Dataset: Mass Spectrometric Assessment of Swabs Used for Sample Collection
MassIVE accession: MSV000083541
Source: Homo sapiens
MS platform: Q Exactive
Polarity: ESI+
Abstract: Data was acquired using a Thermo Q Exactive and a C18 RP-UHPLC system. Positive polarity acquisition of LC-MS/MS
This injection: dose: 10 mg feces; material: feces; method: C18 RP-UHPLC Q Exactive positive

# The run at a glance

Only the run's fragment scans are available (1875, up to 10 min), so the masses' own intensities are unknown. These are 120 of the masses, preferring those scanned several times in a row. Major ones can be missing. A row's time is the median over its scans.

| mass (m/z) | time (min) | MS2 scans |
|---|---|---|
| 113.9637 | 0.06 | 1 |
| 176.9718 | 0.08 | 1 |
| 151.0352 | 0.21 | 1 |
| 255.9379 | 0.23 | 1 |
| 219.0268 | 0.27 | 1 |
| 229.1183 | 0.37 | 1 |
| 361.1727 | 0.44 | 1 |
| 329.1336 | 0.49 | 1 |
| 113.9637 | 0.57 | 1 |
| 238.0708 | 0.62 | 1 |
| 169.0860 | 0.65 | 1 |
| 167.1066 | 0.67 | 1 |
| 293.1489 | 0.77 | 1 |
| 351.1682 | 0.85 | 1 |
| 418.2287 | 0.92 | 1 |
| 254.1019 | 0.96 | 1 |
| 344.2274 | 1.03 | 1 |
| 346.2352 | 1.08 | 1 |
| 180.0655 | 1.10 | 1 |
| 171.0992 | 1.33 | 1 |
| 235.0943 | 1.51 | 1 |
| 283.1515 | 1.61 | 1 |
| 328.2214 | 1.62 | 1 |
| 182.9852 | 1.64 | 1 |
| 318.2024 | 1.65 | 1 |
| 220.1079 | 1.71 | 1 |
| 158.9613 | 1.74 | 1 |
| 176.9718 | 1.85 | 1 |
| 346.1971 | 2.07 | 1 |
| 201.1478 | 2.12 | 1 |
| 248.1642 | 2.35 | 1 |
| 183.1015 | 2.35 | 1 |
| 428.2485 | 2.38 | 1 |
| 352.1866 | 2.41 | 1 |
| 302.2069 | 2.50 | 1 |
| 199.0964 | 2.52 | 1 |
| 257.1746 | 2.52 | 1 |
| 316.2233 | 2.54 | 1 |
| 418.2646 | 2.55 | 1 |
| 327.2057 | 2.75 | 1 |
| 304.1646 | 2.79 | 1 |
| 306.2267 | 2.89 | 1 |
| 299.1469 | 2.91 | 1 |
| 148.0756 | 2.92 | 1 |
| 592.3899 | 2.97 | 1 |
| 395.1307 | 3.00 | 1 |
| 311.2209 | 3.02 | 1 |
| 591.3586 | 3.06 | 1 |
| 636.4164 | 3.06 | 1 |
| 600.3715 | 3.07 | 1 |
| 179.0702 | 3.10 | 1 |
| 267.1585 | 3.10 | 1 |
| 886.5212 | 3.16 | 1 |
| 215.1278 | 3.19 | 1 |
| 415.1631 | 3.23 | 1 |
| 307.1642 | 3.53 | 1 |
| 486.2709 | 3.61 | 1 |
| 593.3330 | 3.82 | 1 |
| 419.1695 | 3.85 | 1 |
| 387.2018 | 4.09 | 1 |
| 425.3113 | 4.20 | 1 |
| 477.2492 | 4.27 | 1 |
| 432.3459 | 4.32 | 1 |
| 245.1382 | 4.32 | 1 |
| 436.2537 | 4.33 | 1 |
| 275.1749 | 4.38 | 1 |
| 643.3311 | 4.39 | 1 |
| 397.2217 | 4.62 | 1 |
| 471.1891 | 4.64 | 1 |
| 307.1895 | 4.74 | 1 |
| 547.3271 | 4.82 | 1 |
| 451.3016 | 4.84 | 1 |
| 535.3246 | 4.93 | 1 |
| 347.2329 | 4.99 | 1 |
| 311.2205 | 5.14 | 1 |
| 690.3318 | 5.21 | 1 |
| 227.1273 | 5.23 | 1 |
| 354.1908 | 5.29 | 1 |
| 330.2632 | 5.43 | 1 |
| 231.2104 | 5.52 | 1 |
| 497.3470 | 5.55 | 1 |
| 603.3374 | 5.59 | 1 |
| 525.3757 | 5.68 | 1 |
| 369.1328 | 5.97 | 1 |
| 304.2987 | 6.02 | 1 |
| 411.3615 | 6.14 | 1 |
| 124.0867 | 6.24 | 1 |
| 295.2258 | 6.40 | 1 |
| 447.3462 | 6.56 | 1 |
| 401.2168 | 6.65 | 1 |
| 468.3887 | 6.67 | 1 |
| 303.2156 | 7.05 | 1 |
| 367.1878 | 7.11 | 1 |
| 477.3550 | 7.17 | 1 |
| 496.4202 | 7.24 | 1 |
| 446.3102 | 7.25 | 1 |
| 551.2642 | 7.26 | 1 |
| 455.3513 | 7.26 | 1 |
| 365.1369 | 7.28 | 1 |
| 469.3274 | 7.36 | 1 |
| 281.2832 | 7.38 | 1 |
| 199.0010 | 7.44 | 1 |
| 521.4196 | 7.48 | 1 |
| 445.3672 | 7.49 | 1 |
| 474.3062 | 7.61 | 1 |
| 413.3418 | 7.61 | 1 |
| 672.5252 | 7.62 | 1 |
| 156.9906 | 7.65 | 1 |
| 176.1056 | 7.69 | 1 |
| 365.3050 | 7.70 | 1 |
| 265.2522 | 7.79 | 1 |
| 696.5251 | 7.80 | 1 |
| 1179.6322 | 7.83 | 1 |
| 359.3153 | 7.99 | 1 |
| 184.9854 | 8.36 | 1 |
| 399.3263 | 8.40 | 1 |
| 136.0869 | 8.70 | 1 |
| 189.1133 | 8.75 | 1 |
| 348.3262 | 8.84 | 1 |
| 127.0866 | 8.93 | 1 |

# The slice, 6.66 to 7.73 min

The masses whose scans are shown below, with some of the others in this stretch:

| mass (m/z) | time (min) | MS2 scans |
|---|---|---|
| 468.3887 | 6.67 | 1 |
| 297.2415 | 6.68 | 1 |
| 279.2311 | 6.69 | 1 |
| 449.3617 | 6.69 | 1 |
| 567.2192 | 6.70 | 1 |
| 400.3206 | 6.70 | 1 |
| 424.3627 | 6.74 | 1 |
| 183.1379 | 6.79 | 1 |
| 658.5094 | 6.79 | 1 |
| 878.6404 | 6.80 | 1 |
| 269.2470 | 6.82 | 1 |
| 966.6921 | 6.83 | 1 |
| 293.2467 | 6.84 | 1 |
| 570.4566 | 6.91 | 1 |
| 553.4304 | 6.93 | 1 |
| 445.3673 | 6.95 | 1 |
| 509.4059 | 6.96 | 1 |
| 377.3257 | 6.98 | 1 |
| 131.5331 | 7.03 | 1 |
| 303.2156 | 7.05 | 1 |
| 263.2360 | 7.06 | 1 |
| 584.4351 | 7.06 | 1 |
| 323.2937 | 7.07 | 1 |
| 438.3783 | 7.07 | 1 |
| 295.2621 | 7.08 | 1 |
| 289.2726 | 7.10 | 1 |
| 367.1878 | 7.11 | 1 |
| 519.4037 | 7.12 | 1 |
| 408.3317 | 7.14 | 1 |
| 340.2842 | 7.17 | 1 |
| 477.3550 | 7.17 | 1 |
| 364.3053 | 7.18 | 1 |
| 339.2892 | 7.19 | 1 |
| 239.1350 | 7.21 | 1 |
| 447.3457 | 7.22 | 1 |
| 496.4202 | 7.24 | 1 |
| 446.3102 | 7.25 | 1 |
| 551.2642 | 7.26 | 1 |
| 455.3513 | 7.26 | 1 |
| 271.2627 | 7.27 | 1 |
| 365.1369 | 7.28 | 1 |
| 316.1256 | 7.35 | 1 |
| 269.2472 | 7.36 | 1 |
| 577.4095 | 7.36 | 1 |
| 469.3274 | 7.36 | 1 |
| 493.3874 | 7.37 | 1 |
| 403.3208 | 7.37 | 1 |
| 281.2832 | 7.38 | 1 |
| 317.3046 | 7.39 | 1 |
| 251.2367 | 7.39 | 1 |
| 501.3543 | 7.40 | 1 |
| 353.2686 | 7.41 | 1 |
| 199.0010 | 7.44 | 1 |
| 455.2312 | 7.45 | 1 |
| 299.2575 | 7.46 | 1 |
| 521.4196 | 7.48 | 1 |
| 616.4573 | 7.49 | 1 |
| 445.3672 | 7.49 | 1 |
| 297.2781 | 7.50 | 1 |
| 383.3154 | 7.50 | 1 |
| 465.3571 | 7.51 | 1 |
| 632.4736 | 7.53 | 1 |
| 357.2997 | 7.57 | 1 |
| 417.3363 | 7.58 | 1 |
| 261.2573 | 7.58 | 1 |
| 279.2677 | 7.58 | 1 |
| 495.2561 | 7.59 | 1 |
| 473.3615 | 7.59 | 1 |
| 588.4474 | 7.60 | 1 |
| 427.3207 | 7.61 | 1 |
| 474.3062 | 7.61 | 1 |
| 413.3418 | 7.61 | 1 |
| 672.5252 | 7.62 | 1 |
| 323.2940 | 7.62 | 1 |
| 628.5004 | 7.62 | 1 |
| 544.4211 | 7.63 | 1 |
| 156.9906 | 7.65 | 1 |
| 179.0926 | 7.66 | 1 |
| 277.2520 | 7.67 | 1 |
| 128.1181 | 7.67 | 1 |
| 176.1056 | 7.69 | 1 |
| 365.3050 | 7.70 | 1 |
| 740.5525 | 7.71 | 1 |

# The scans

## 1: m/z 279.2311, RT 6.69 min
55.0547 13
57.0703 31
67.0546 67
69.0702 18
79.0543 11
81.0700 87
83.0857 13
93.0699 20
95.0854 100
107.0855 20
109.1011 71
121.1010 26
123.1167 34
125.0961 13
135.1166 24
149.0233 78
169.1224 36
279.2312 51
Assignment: Ion formula C18H31O2+; adduct and structure open.
Peak formulas, by exact mass: 55.0547 = C4H7+; 57.0703 = C4H9+; 67.0546 = C5H7+; 69.0702 = C5H9+; 79.0543 = C6H7+; 81.0700 = C6H9+; 83.0857 = C6H11+; 93.0699 = C7H9+; 95.0854 = C7H11+; 107.0855 = C8H11+; 109.1011 = C8H13+; 121.1010 = C9H13+; 123.1167 = C9H15+; 125.0961 = C8H13O+; 135.1166 = C10H15+; 169.1224 = C10H17O2+; 279.2312 = C18H31O2+ precursor

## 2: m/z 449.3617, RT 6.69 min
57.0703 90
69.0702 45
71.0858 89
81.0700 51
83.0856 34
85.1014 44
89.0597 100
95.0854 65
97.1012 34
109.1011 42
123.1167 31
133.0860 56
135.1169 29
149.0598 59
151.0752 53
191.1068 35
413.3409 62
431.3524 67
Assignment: Tentative composition C28H49O4+.
Ranked candidates for C28H48O4 [M+H]+: Typhasterol, CC(C)C(C)C(O)C(O)C(C)C1CCC2C3CC(=O)C4CC(O)CCC4(C)C3CCC12C (25%); C=C(CCC(C)C1CCC2C3CC(O)C4(O)CC(O)CC(O)C4(C)C3CCC12C)C(C)C (12%); C=C(CCC(C)C1CCC2C3C(O)C(O)C4(O)CC(O)CCC4(C)C3CCC12C)C(C)C (9%); CC(CCC(C)C(C)(C)O)C1CCC2C3CC(=O)C4(O)CC(O)CCC4(C)C3CCC12C (4%); none of these (50%)
Peak formulas, by exact mass: 57.0703 = C4H9+; 69.0702 = C5H9+; 71.0858 = C5H11+; 81.0700 = C6H9+; 83.0856 = C6H11+; 85.1014 = C6H13+; 95.0854 = C7H11+; 97.1012 = C7H13+; 109.1011 = C8H13+; 123.1167 = C9H15+; 135.1169 = C10H15+; 149.0598 = C9H9O2+; 151.0752 = C9H11O2+; 191.1068 = C12H15O2+; 413.3409 = C28H45O2+ (loss of 2 H2O); 431.3524 = C28H47O3+ (loss of H2O)

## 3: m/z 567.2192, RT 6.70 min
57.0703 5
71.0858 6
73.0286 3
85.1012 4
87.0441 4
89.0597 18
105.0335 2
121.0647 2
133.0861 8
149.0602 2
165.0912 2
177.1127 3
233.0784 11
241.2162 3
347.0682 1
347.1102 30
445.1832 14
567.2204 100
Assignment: Ion C29H36NaO10+, likely [M+Na]+ of C29H36O10; structure open.
Ranked candidates for C29H36O10 [M+Na]+: 10-Deacetylbaccatin III, CC(=O)OC12COC1CC(O)C1(C)C(=O)C(O)C3=C(C)C(O)CC(O)(C(OC(=O)c4ccccc4)C21)C3(C)C (23%); C=C(C)C12OC3(C)OC1C1C(O)C(C)(O)C(O)C4(O)C(O)C(C)=CC4C1(O3)C(C)C2OC(=O)c1ccccc1 (7%); none of these (70%)
Peak formulas, by exact mass: 57.0703 = C4H9+; 71.0858 = C5H11+; 73.0286 = C3H5O2+; 85.1012 = C6H13+; 87.0441 = C4H7O2+; 89.0597 = C4H9O2+; 105.0335 = C7H5O+; 121.0647 = C8H9O+; 133.0861 = C6H13O3+; 149.0602 = C9H9O2+; 165.0912 = C10H13O2+; 177.1127 = C8H17O4+; 233.0784 = C11H14NaO4+; 241.2162 = C15H29O2+; 347.1102 = C16H20NaO7+; 567.2204 = C29H36NaO10+ precursor

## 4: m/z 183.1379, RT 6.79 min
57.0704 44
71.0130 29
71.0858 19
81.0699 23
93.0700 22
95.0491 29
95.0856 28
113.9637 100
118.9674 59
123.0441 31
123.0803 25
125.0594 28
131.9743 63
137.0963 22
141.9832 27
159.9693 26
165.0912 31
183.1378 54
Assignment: Ion C11H19O2+, likely [M+H]+ of C11H18O2; structure open.

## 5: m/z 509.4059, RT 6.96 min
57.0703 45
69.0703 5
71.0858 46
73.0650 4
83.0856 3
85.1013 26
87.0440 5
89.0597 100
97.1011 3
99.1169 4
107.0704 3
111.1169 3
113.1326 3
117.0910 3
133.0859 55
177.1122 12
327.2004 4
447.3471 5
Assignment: Tentative composition C27H57O8+. Another ion of the same compound would help confirm this.
Peak formulas, by exact mass: 57.0703 = C4H9+; 69.0703 = C5H9+; 71.0858 = C5H11+; 85.1013 = C6H13+; 87.0440 = C4H7O2+

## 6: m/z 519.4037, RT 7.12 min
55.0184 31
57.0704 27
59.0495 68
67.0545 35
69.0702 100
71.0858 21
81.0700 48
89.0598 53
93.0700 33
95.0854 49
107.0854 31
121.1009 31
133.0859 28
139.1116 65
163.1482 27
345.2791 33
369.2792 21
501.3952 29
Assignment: Ion C32H55O5+, likely [M+H]+ of C32H54O5; structure open.
Peak formulas, by exact mass: 55.0184 = C3H3O+; 57.0704 = C4H9+; 59.0495 = C3H7O+; 67.0545 = C5H7+; 69.0702 = C5H9+; 71.0858 = C5H11+; 81.0700 = C6H9+; 93.0700 = C7H9+; 95.0854 = C7H11+; 107.0854 = C8H11+; 121.1009 = C9H13+; 139.1116 = C9H15O+; 163.1482 = C12H19+; 345.2791 = C23H37O2+; 501.3952 = C32H53O4+ (loss of H2O)

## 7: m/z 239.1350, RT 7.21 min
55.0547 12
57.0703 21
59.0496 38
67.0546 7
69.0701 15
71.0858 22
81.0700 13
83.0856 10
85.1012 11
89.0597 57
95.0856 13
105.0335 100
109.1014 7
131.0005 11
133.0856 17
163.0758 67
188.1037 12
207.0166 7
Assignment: Small ions: 109.1014 C8H13+, 95.0856 C7H11+, 89.0597 C4H9O2+, 85.1012 C6H13+, 83.0856 C6H11+, 81.0700 C6H9+, 71.0858 C5H11+, 69.0701 C5H9+. Formula: undetermined. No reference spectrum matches.

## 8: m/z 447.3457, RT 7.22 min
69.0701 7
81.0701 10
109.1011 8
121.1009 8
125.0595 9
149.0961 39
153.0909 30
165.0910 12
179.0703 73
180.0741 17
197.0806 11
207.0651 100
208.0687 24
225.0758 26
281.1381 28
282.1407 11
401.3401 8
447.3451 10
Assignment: Tentative composition C28H47O4+.
Peak formulas, by exact mass: 69.0701 = C5H9+; 81.0701 = C6H9+; 109.1011 = C8H13+; 121.1009 = C9H13+; 125.0595 = C7H9O2+; 149.0961 = C10H13O+; 153.0909 = C9H13O2+; 165.0910 = C10H13O2+; 179.0703 = C10H11O3+; 197.0806 = C10H13O4+; 207.0651 = C11H11O4+; 401.3401 = C27H45O2+ (loss of CH2O2); 447.3451 = C28H47O4+ precursor

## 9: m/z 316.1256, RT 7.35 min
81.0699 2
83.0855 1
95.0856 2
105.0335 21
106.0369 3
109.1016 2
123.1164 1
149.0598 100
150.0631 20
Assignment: Likely Diethylene glycol dibenzoate, O=C(OCCOCCOC(=O)c1ccccc1)c1ccccc1 (C18H18O5, [M+H]+). The selected precursor is its M+1 isotope peak.

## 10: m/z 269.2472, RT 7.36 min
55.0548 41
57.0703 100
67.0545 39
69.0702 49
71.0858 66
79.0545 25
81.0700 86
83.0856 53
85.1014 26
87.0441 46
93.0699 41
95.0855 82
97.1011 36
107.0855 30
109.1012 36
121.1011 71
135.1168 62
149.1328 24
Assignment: Ion formula C17H33O2+; adduct and structure open.
Peak formulas, by exact mass: 55.0548 = C4H7+; 57.0703 = C4H9+; 67.0545 = C5H7+; 69.0702 = C5H9+; 71.0858 = C5H11+; 79.0545 = C6H7+; 81.0700 = C6H9+; 83.0856 = C6H11+; 85.1014 = C6H13+; 87.0441 = C4H7O2+; 93.0699 = C7H9+; 95.0855 = C7H11+; 97.1011 = C7H13+; 107.0855 = C8H11+; 109.1012 = C8H13+; 121.1011 = C9H13+; 135.1168 = C10H15+

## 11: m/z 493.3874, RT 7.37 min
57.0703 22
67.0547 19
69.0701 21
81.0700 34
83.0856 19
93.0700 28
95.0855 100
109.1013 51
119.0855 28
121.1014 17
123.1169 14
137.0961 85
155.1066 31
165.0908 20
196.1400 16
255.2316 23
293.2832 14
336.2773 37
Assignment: Candidate ion formulas, none certain: C30H53O5+, score 0.86. If C30H53O5+: assigned product ions: 293.2832 C20H37O+, 255.2316 C16H31O2+, 165.0908 C10H13O2+, 155.1066 C9H15O2+, 137.0961 C9H13O+, 123.1169 C9H15+, 121.1014 C9H13+, 119.0855 C9H11+, 109.1013 C8H13+, 95.0855 C7H11+, 93.0700 C7H9+, 83.0856 C6H11+, 81.0700 C6H9+, 69.0701 C5H9+, 67.0547 C5H7+, 57.0703 C4H9+. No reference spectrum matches.

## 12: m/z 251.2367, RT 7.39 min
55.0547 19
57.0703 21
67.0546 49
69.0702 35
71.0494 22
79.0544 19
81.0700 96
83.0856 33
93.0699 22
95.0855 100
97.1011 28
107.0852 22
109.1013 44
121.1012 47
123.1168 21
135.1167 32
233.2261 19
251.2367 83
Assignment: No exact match. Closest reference: FA 18:1 ([M+H-H2O]+ 265.2526), shifted by -14.0157 (-CH2). That gives C17H31O+.
Peak formulas, by exact mass: 55.0547 = C4H7+; 57.0703 = C4H9+; 67.0546 = C5H7+; 69.0702 = C5H9+; 71.0494 = C4H7O+; 79.0544 = C6H7+; 81.0700 = C6H9+; 83.0856 = C6H11+; 93.0699 = C7H9+; 95.0855 = C7H11+; 97.1011 = C7H13+; 107.0852 = C8H11+; 109.1013 = C8H13+; 121.1012 = C9H13+; 123.1168 = C9H15+; 135.1167 = C10H15+; 233.2261 = C17H29+ (loss of H2O); 251.2367 = C17H31O+ precursor

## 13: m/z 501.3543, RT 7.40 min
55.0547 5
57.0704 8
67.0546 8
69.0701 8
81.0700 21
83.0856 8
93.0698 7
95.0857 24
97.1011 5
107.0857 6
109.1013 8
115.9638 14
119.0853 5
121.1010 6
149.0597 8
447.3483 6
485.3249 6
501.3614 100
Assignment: Small ions: 121.1010 C9H13+, 119.0853 C9H11+, 109.1013 C8H13+, 107.0857 C8H11+, 97.1011 C7H13+, 95.0857 C7H11+, 93.0698 C7H9+, 83.0856 C6H11+, 81.0700 C6H9+, 69.0701 C5H9+, 67.0546 C5H7+, 57.0704 C4H9+, 55.0547 C4H7+. Formula: undetermined. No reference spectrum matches.

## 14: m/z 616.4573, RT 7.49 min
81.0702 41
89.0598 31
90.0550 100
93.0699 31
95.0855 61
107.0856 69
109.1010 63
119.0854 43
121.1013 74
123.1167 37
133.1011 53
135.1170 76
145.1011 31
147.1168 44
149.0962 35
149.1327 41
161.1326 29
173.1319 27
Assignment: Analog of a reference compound (C=C(C)C1CCC2(C(=O)OCC(N)(CO)CO)CCC3(C)C(CCC4C5(C)CCC(OC(C)=O)C(C)(C)C5CCC43C)C12); mass difference +14.0157, +CH2. Likely C37H61NO6, observed as [M+H]+. The formula is firmer than the structure.
Peak formulas, by exact mass: 81.0702 = C6H9+; 93.0699 = C7H9+; 95.0855 = C7H11+; 107.0856 = C8H11+; 109.1010 = C8H13+; 119.0854 = C9H11+; 121.1013 = C9H13+; 123.1167 = C9H15+; 133.1011 = C10H13+; 135.1170 = C10H15+; 145.1011 = C11H13+; 147.1168 = C11H15+; 149.1327 = C11H17+; 161.1326 = C12H17+; 173.1319 = C13H17+

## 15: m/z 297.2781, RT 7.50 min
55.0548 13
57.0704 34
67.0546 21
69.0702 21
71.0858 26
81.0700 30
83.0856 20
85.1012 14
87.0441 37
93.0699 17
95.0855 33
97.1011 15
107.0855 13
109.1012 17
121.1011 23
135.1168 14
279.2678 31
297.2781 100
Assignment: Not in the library, but it fragments like FA 16:1 offset by +42.0470 = +C3H6. That gives C19H36O2 ([M+H]+). Reads as C3H6 more (longer chain). The formula is firmer than the structure.
Peak formulas, by exact mass: 55.0548 = C4H7+; 57.0704 = C4H9+; 67.0546 = C5H7+; 69.0702 = C5H9+; 71.0858 = C5H11+; 81.0700 = C6H9+; 83.0856 = C6H11+; 85.1012 = C6H13+; 93.0699 = C7H9+; 95.0855 = C7H11+; 97.1011 = C7H13+; 107.0855 = C8H11+; 109.1012 = C8H13+; 121.1011 = C9H13+; 135.1168 = C10H15+; 279.2678 = C19H35O+ (loss of H2O); 297.2781 = C19H37O2+ precursor

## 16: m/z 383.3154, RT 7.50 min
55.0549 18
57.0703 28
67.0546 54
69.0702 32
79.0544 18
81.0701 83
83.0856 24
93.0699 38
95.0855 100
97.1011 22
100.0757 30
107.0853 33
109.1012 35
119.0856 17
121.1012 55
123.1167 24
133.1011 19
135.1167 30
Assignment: Ion C23H43O4+, likely [M+H]+ of C23H42O4; structure open.
Ranked candidates for C23H42O4 [M+H]+: dimethyl henicos-10-enedioate, COC(=O)CCCCCCCCC=CCCCCCCCCCC(=O)OC (15%); none of these (85%)
Peak formulas, by exact mass: 55.0549 = C4H7+; 57.0703 = C4H9+; 67.0546 = C5H7+; 69.0702 = C5H9+; 79.0544 = C6H7+; 81.0701 = C6H9+; 83.0856 = C6H11+; 93.0699 = C7H9+; 95.0855 = C7H11+; 97.1011 = C7H13+; 107.0853 = C8H11+; 109.1012 = C8H13+; 119.0856 = C9H11+; 121.1012 = C9H13+; 123.1167 = C9H15+; 133.1011 = C10H13+; 135.1167 = C10H15+

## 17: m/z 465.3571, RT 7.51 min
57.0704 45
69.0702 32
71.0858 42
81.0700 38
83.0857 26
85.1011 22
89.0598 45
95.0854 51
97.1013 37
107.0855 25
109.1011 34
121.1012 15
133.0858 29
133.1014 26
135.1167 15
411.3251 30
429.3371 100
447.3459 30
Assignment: Ion formula C28H49O5+; adduct and structure open.
Peak formulas, by exact mass: 57.0704 = C4H9+; 69.0702 = C5H9+; 71.0858 = C5H11+; 81.0700 = C6H9+; 83.0857 = C6H11+; 85.1011 = C6H13+; 95.0854 = C7H11+; 97.1013 = C7H13+; 107.0855 = C8H11+; 109.1011 = C8H13+; 121.1012 = C9H13+; 133.1014 = C10H13+; 135.1167 = C10H15+; 411.3251 = C28H43O2+ (loss of 3 H2O); 429.3371 = C28H45O3+ (loss of 2 H2O); 447.3459 = C28H47O4+ (loss of H2O)

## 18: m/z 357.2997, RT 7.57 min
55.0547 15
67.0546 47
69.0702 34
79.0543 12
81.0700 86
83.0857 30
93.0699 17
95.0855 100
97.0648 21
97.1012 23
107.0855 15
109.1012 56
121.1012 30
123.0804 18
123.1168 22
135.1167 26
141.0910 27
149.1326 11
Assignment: [M+H]+ of MG 18:1, C21H40O4.
Peak formulas, by exact mass: 55.0547 = C4H7+; 67.0546 = C5H7+; 69.0702 = C5H9+; 79.0543 = C6H7+; 81.0700 = C6H9+; 83.0857 = C6H11+; 93.0699 = C7H9+; 95.0855 = C7H11+; 97.0648 = C6H9O+; 97.1012 = C7H13+; 107.0855 = C8H11+; 109.1012 = C8H13+; 121.1012 = C9H13+; 123.0804 = C8H11O+; 123.1168 = C9H15+; 135.1167 = C10H15+; 141.0910 = C8H13O2+; 149.1326 = C11H17+

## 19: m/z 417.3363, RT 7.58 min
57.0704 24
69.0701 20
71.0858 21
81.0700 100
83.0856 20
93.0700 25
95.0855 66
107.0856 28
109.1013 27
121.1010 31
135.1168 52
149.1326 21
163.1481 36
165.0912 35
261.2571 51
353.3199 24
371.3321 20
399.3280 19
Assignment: Ion formula C27H45O3+; adduct and structure open.
Ranked candidates for C27H44O3 [M+H]+: Calcitriol, C=C1C(=CC=C2CCCC3(C)C2CCC3C(C)CCCC(C)(C)O)CC(O)CC1O (6%); CC(C)CCCC(C)C1CCC2C3COC(=O)C4CC(=O)CCC4(C)C3CCC12C (5%); C=C1CCC(O)C(O)C1=CC=C1CCCC2(C)C1CCC2C(C)CCCC(C)(C)O (4%); none of these (85%)
Peak formulas, by exact mass: 57.0704 = C4H9+; 69.0701 = C5H9+; 71.0858 = C5H11+; 81.0700 = C6H9+; 83.0856 = C6H11+; 93.0700 = C7H9+; 95.0855 = C7H11+; 107.0856 = C8H11+; 109.1013 = C8H13+; 121.1010 = C9H13+; 135.1168 = C10H15+; 149.1326 = C11H17+; 163.1481 = C12H19+; 165.0912 = C10H13O2+; 261.2571 = C19H33+; 353.3199 = C26H41+ (loss of CH2O2 + H2O); 371.3321 = C26H43O+ (loss of CH2O2); 399.3280 = C27H43O2+ (loss of H2O)

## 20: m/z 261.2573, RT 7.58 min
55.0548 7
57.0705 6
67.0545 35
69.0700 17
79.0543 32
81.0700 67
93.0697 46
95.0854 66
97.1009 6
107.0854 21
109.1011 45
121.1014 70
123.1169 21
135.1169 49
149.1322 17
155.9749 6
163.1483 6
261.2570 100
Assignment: Elutes with scan 15, and the two masses fit one molecule, C19H36O2, as [M+H]+ there and [M+H-2H2O]+ here. The ion is then C19H33+.
Peak formulas, by exact mass: 55.0548 = C4H7+; 57.0705 = C4H9+; 67.0545 = C5H7+; 69.0700 = C5H9+; 79.0543 = C6H7+; 81.0700 = C6H9+; 93.0697 = C7H9+; 95.0854 = C7H11+; 97.1009 = C7H13+; 107.0854 = C8H11+; 109.1011 = C8H13+; 121.1014 = C9H13+; 123.1169 = C9H15+; 135.1169 = C10H15+; 149.1322 = C11H17+; 163.1483 = C12H19+ (loss of C7H14); 261.2570 = C19H33+ precursor

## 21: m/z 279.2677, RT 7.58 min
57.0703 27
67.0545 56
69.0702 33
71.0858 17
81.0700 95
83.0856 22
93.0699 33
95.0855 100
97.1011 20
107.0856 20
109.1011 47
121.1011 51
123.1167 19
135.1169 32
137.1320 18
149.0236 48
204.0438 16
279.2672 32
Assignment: Ion formula C19H35O+; adduct and structure open.
Peak formulas, by exact mass: 57.0703 = C4H9+; 67.0545 = C5H7+; 69.0702 = C5H9+; 71.0858 = C5H11+; 81.0700 = C6H9+; 83.0856 = C6H11+; 93.0699 = C7H9+; 95.0855 = C7H11+; 97.1011 = C7H13+; 107.0856 = C8H11+; 109.1011 = C8H13+; 121.1011 = C9H13+; 123.1167 = C9H15+; 135.1169 = C10H15+; 137.1320 = C10H17+; 279.2672 = C19H35O+ precursor

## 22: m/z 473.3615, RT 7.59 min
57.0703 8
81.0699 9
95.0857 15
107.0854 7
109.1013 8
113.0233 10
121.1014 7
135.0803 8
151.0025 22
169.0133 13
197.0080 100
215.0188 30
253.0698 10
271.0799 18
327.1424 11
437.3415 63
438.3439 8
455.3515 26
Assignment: Ion formula C30H49O4+; adduct and structure open. Much of the strong signal is not assigned to this ion.

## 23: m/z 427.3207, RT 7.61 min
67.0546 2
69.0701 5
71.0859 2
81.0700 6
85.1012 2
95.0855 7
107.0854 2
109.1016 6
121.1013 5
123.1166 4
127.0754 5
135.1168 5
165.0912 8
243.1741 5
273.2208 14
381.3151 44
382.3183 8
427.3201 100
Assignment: Ion C28H43O3+, likely [M+H]+ of C28H42O3; structure open.
Ranked candidates for C28H42O3 [M+H]+: CC1(C)CCCC2(C)C1CCC1(C)C3CCC4(C)CCC(C(=O)O)CC4C3=CC(=O)C12 (31%); none of these (69%)
Peak formulas, by exact mass: 67.0546 = C5H7+; 69.0701 = C5H9+; 71.0859 = C5H11+; 81.0700 = C6H9+; 85.1012 = C6H13+; 95.0855 = C7H11+; 107.0854 = C8H11+; 109.1016 = C8H13+; 121.1013 = C9H13+; 123.1166 = C9H15+; 127.0754 = C7H11O2+; 135.1168 = C10H15+; 165.0912 = C10H13O2+; 243.1741 = C17H23O+; 273.2208 = C19H29O+; 381.3151 = C27H41O+ (loss of CH2O2); 427.3201 = C28H43O3+ precursor

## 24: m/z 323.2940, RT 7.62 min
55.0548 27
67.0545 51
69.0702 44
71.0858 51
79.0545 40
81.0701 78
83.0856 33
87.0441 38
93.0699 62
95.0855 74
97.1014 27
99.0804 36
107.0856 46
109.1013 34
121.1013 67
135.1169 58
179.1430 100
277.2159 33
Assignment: Ion formula C21H39O2+; adduct and structure open.
Peak formulas, by exact mass: 55.0548 = C4H7+; 67.0545 = C5H7+; 69.0702 = C5H9+; 71.0858 = C5H11+; 79.0545 = C6H7+; 81.0701 = C6H9+; 83.0856 = C6H11+; 87.0441 = C4H7O2+; 93.0699 = C7H9+; 95.0855 = C7H11+; 97.1014 = C7H13+; 99.0804 = C6H11O+; 107.0856 = C8H11+; 109.1013 = C8H13+; 121.1013 = C9H13+; 135.1169 = C10H15+; 179.1430 = C12H19O+

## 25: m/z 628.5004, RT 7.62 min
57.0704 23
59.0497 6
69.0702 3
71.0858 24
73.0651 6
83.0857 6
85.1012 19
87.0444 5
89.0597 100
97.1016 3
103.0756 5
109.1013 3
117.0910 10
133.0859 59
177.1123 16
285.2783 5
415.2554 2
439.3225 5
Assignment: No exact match. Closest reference: Polidocanol, CCCCCCCCCCCCOCCOCCOCCOCCOCCOCCOCCOCCOCCO ([M+NH4]+ 600.4681), shifted by +28.0313 (+C2H4). That gives C32H66O10 ([M+NH4]+). Likely change: C2H4 more (chain two carbons longer, or two methyls). The formula is firmer than the structure.
Peak formulas, by exact mass: 57.0704 = C4H9+; 69.0702 = C5H9+; 71.0858 = C5H11+; 73.0651 = C4H9O+; 83.0857 = C6H11+; 85.1012 = C6H13+; 87.0444 = C4H7O2+; 89.0597 = C4H9O2+; 97.1016 = C7H13+; 117.0910 = C6H13O2+; 133.0859 = C6H13O3+; 177.1123 = C8H17O4+; 285.2783 = C18H37O2+; 415.2554 = C18H39O10+

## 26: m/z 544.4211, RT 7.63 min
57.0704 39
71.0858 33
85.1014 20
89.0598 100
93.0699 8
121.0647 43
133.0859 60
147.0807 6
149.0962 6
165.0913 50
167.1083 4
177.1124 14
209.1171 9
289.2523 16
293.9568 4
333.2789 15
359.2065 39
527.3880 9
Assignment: Ion C30H58NO7+, likely [M+NH4]+ of C30H54O7; structure open. Likely class: Benzene and substituted derivatives.
Peak formulas, by exact mass: 57.0704 = C4H9+; 71.0858 = C5H11+; 85.1014 = C6H13+; 93.0699 = C7H9+; 121.0647 = C8H9O+; 147.0807 = C10H11O+; 149.0962 = C10H13O+; 165.0913 = C10H13O2+; 209.1171 = C12H17O3+; 289.2523 = C20H33O+; 359.2065 = C18H31O7+

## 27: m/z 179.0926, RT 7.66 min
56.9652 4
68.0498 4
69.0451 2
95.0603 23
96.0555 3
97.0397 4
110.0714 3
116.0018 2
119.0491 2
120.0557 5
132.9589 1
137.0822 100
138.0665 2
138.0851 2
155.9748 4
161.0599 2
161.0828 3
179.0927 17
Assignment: Ion formula C8H11N4O+; adduct and structure open.
Peak formulas, by exact mass: 68.0498 = C4H6N+; 95.0603 = C5H7N2+ (loss of C3H4N2O); 120.0557 = C6H6N3+ (loss of C2H5NO); 137.0822 = C6H9N4+ (loss of C2H2O); 179.0927 = C8H11N4O+ precursor

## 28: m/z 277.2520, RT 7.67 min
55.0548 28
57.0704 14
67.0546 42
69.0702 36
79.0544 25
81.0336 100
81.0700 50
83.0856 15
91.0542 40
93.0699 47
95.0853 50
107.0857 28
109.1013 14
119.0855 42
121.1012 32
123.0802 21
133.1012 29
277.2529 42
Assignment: Ion formula C19H33O+; adduct and structure open.
Peak formulas, by exact mass: 55.0548 = C4H7+; 57.0704 = C4H9+; 67.0546 = C5H7+; 69.0702 = C5H9+; 79.0544 = C6H7+; 81.0336 = C5H5O+; 81.0700 = C6H9+; 83.0856 = C6H11+; 91.0542 = C7H7+; 93.0699 = C7H9+; 95.0853 = C7H11+; 107.0857 = C8H11+; 109.1013 = C8H13+; 119.0855 = C9H11+; 121.1012 = C9H13+; 123.0802 = C8H11O+; 133.1012 = C10H13+; 277.2529 = C19H33O+ precursor

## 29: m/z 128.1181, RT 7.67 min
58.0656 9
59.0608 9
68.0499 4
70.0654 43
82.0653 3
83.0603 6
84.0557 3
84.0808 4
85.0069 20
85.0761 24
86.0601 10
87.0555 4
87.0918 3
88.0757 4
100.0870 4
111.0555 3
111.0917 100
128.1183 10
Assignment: Ion C6H14N3+, likely [M+H]+ of C6H13N3; structure open.
Ranked candidates for C6H13N3 [M+H]+: 2-(2-methyl-4,5-dihydroimidazol-1-yl)ethanamine, CC1=NCCN1CCN (23%); (2-methyl-1,4,5,6-tetrahydropyrimidin-6-yl)methanamine, CC1=NCCC(CN)N1 (6%); 2,6-dimethyl-1,4,5,6-tetrahydropyrimidin-4-amine, CC1=NC(N)CC(C)N1 (4%); none of these (67%)
Peak formulas, by exact mass: 58.0656 = C3H8N+ (loss of C3H6N2); 59.0608 = C2H7N2+ (loss of C4H7N); 70.0654 = C4H8N+ (loss of C2H6N2); 83.0603 = C4H7N2+ (loss of C2H7N); 85.0761 = C4H9N2+ (loss of C2H5N); 111.0917 = C6H11N2+ (loss of NH3); 128.1183 = C6H14N3+ precursor

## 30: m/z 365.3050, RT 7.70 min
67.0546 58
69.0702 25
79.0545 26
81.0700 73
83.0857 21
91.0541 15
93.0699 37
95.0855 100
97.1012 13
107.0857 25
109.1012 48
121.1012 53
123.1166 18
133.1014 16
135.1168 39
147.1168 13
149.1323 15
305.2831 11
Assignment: Ion formula C23H41O3+; adduct and structure open.
Peak formulas, by exact mass: 67.0546 = C5H7+; 69.0702 = C5H9+; 79.0545 = C6H7+; 81.0700 = C6H9+; 83.0857 = C6H11+; 91.0541 = C7H7+; 93.0699 = C7H9+; 95.0855 = C7H11+; 97.1012 = C7H13+; 107.0857 = C8H11+; 109.1012 = C8H13+; 121.1012 = C9H13+; 123.1166 = C9H15+; 133.1014 = C10H13+; 135.1168 = C10H15+; 147.1168 = C11H15+; 149.1323 = C11H17+; 305.2831 = C21H37O+ (loss of C2H4O2)

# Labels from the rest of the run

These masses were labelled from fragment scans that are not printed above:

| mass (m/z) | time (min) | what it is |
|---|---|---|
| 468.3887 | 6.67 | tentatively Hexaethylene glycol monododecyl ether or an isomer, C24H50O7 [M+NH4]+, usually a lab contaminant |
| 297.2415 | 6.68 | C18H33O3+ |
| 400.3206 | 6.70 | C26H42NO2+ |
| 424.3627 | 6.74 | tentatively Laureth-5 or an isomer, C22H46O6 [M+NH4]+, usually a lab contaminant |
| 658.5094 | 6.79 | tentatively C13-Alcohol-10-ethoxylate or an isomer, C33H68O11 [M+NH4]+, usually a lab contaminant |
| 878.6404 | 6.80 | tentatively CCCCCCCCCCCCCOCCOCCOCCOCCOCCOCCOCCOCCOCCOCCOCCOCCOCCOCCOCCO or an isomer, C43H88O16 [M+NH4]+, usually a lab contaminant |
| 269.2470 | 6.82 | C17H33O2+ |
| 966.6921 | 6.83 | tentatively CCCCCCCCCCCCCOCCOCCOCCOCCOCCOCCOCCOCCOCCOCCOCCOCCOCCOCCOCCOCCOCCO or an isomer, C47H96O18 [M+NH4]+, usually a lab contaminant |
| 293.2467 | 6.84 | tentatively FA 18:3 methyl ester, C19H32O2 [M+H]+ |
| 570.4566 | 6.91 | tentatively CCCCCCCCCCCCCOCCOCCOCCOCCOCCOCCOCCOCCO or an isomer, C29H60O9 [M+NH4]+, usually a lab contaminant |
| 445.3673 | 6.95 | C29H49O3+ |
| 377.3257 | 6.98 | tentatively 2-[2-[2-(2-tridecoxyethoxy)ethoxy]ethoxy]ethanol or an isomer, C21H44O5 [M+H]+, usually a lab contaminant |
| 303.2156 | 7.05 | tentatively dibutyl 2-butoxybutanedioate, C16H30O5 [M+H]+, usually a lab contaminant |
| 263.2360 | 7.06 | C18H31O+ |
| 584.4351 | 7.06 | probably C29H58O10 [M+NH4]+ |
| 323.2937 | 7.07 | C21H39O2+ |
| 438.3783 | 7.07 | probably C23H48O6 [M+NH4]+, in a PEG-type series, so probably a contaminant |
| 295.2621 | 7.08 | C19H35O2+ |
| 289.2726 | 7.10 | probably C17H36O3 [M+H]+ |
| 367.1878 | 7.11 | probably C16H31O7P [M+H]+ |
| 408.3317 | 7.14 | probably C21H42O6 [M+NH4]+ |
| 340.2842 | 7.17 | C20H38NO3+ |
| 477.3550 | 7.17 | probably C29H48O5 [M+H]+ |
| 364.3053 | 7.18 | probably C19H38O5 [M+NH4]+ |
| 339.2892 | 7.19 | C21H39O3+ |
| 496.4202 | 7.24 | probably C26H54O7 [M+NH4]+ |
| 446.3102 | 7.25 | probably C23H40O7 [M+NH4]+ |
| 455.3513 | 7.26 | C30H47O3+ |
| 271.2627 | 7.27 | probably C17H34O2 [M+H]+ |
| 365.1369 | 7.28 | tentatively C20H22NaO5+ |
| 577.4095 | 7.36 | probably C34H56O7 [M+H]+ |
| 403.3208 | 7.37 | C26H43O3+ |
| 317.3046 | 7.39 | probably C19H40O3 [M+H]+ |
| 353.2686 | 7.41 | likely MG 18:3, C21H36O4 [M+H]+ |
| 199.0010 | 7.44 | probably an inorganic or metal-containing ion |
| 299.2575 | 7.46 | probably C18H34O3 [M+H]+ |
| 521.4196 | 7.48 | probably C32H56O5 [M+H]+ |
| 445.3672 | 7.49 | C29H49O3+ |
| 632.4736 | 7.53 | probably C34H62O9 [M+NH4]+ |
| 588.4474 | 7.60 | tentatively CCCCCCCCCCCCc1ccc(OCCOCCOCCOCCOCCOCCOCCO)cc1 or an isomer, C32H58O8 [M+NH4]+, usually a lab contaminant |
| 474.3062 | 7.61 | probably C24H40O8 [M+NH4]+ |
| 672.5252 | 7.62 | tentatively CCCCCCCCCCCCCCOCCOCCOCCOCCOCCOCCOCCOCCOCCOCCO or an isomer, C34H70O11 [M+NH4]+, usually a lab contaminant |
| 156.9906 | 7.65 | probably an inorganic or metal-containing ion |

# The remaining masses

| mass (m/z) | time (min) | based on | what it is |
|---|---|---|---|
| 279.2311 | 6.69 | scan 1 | C18H31O2+ |
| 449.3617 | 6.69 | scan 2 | tentatively C28H49O4+ |
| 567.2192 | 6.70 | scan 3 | probably C29H36O10 [M+Na]+ |
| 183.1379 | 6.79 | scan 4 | probably C11H18O2 [M+H]+ |
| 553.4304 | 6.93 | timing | probably [M+H]+ of the molecule that gives 570.4566 (tentatively CCCCCCCCCCCCCOCCOCCOCCOCCOCCOCCOCCOCCO or an isomer), usually a lab contaminant |
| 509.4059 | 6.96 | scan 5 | tentatively C27H57O8+ |
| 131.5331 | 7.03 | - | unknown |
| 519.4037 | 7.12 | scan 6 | probably C32H54O5 [M+H]+ |
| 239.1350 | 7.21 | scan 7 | unknown |
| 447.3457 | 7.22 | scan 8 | tentatively C28H47O4+ |
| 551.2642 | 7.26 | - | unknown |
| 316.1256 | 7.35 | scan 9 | perhaps an isotope peak of C18H19O5+ |
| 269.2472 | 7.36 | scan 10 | C17H33O2+ |
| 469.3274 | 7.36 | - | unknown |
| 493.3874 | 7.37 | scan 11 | unknown |
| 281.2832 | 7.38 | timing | probably [M+H-2H2O]+ of the molecule that gives 317.3046 (C19H40O3) |
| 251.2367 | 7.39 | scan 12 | C17H31O+ |
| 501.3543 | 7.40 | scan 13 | unknown |
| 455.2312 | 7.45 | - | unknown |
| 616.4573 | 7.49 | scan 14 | probably C37H61NO6 [M+H]+ |
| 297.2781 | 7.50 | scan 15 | probably C19H36O2 [M+H]+ |
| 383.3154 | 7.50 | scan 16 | probably C23H42O4 [M+H]+ |
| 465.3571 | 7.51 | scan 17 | C28H49O5+ |
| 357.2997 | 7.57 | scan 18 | MG 18:1, C21H40O4 [M+H]+ |
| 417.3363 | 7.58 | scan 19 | C27H45O3+ |
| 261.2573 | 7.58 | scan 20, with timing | probably [M+H-2H2O]+ of the molecule that gives 297.2781 (C19H36O2) |
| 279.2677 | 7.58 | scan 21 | C19H35O+ |
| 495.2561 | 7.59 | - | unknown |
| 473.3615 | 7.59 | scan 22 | probably C30H49O4+ (the spectrum may be mixed) |
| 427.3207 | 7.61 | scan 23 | probably C28H42O3 [M+H]+ |
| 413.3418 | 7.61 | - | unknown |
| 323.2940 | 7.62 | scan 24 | C21H39O2+ |
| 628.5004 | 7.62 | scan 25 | probably C32H66O10 [M+NH4]+ |
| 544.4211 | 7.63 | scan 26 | probably C30H54O7 [M+NH4]+ |
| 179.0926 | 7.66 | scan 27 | C8H11N4O+ |
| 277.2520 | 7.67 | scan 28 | C19H33O+ |
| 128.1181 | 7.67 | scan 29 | probably C6H13N3 [M+H]+ |
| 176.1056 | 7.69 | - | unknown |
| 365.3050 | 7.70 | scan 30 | C23H41O3+ |
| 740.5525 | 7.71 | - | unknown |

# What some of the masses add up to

- At 6.91 min, 2 masses probably come from one molecule, tentatively CCCCCCCCCCCCCOCCOCCOCCOCCOCCOCCOCCOCCO or an isomer (C29H60O9), usually a lab contaminant: 570.4566 [M+NH4]+ and 553.4304 [M+H]+.
- At 7.39 min, 2 masses probably come from one molecule, C19H40O3: 317.3046 [M+H]+ and 281.2832 [M+H-2H2O]+.
- At 7.50 min, 2 masses probably come from one molecule, C19H36O2: 297.2781 [M+H]+ and 261.2573 [M+H-2H2O]+.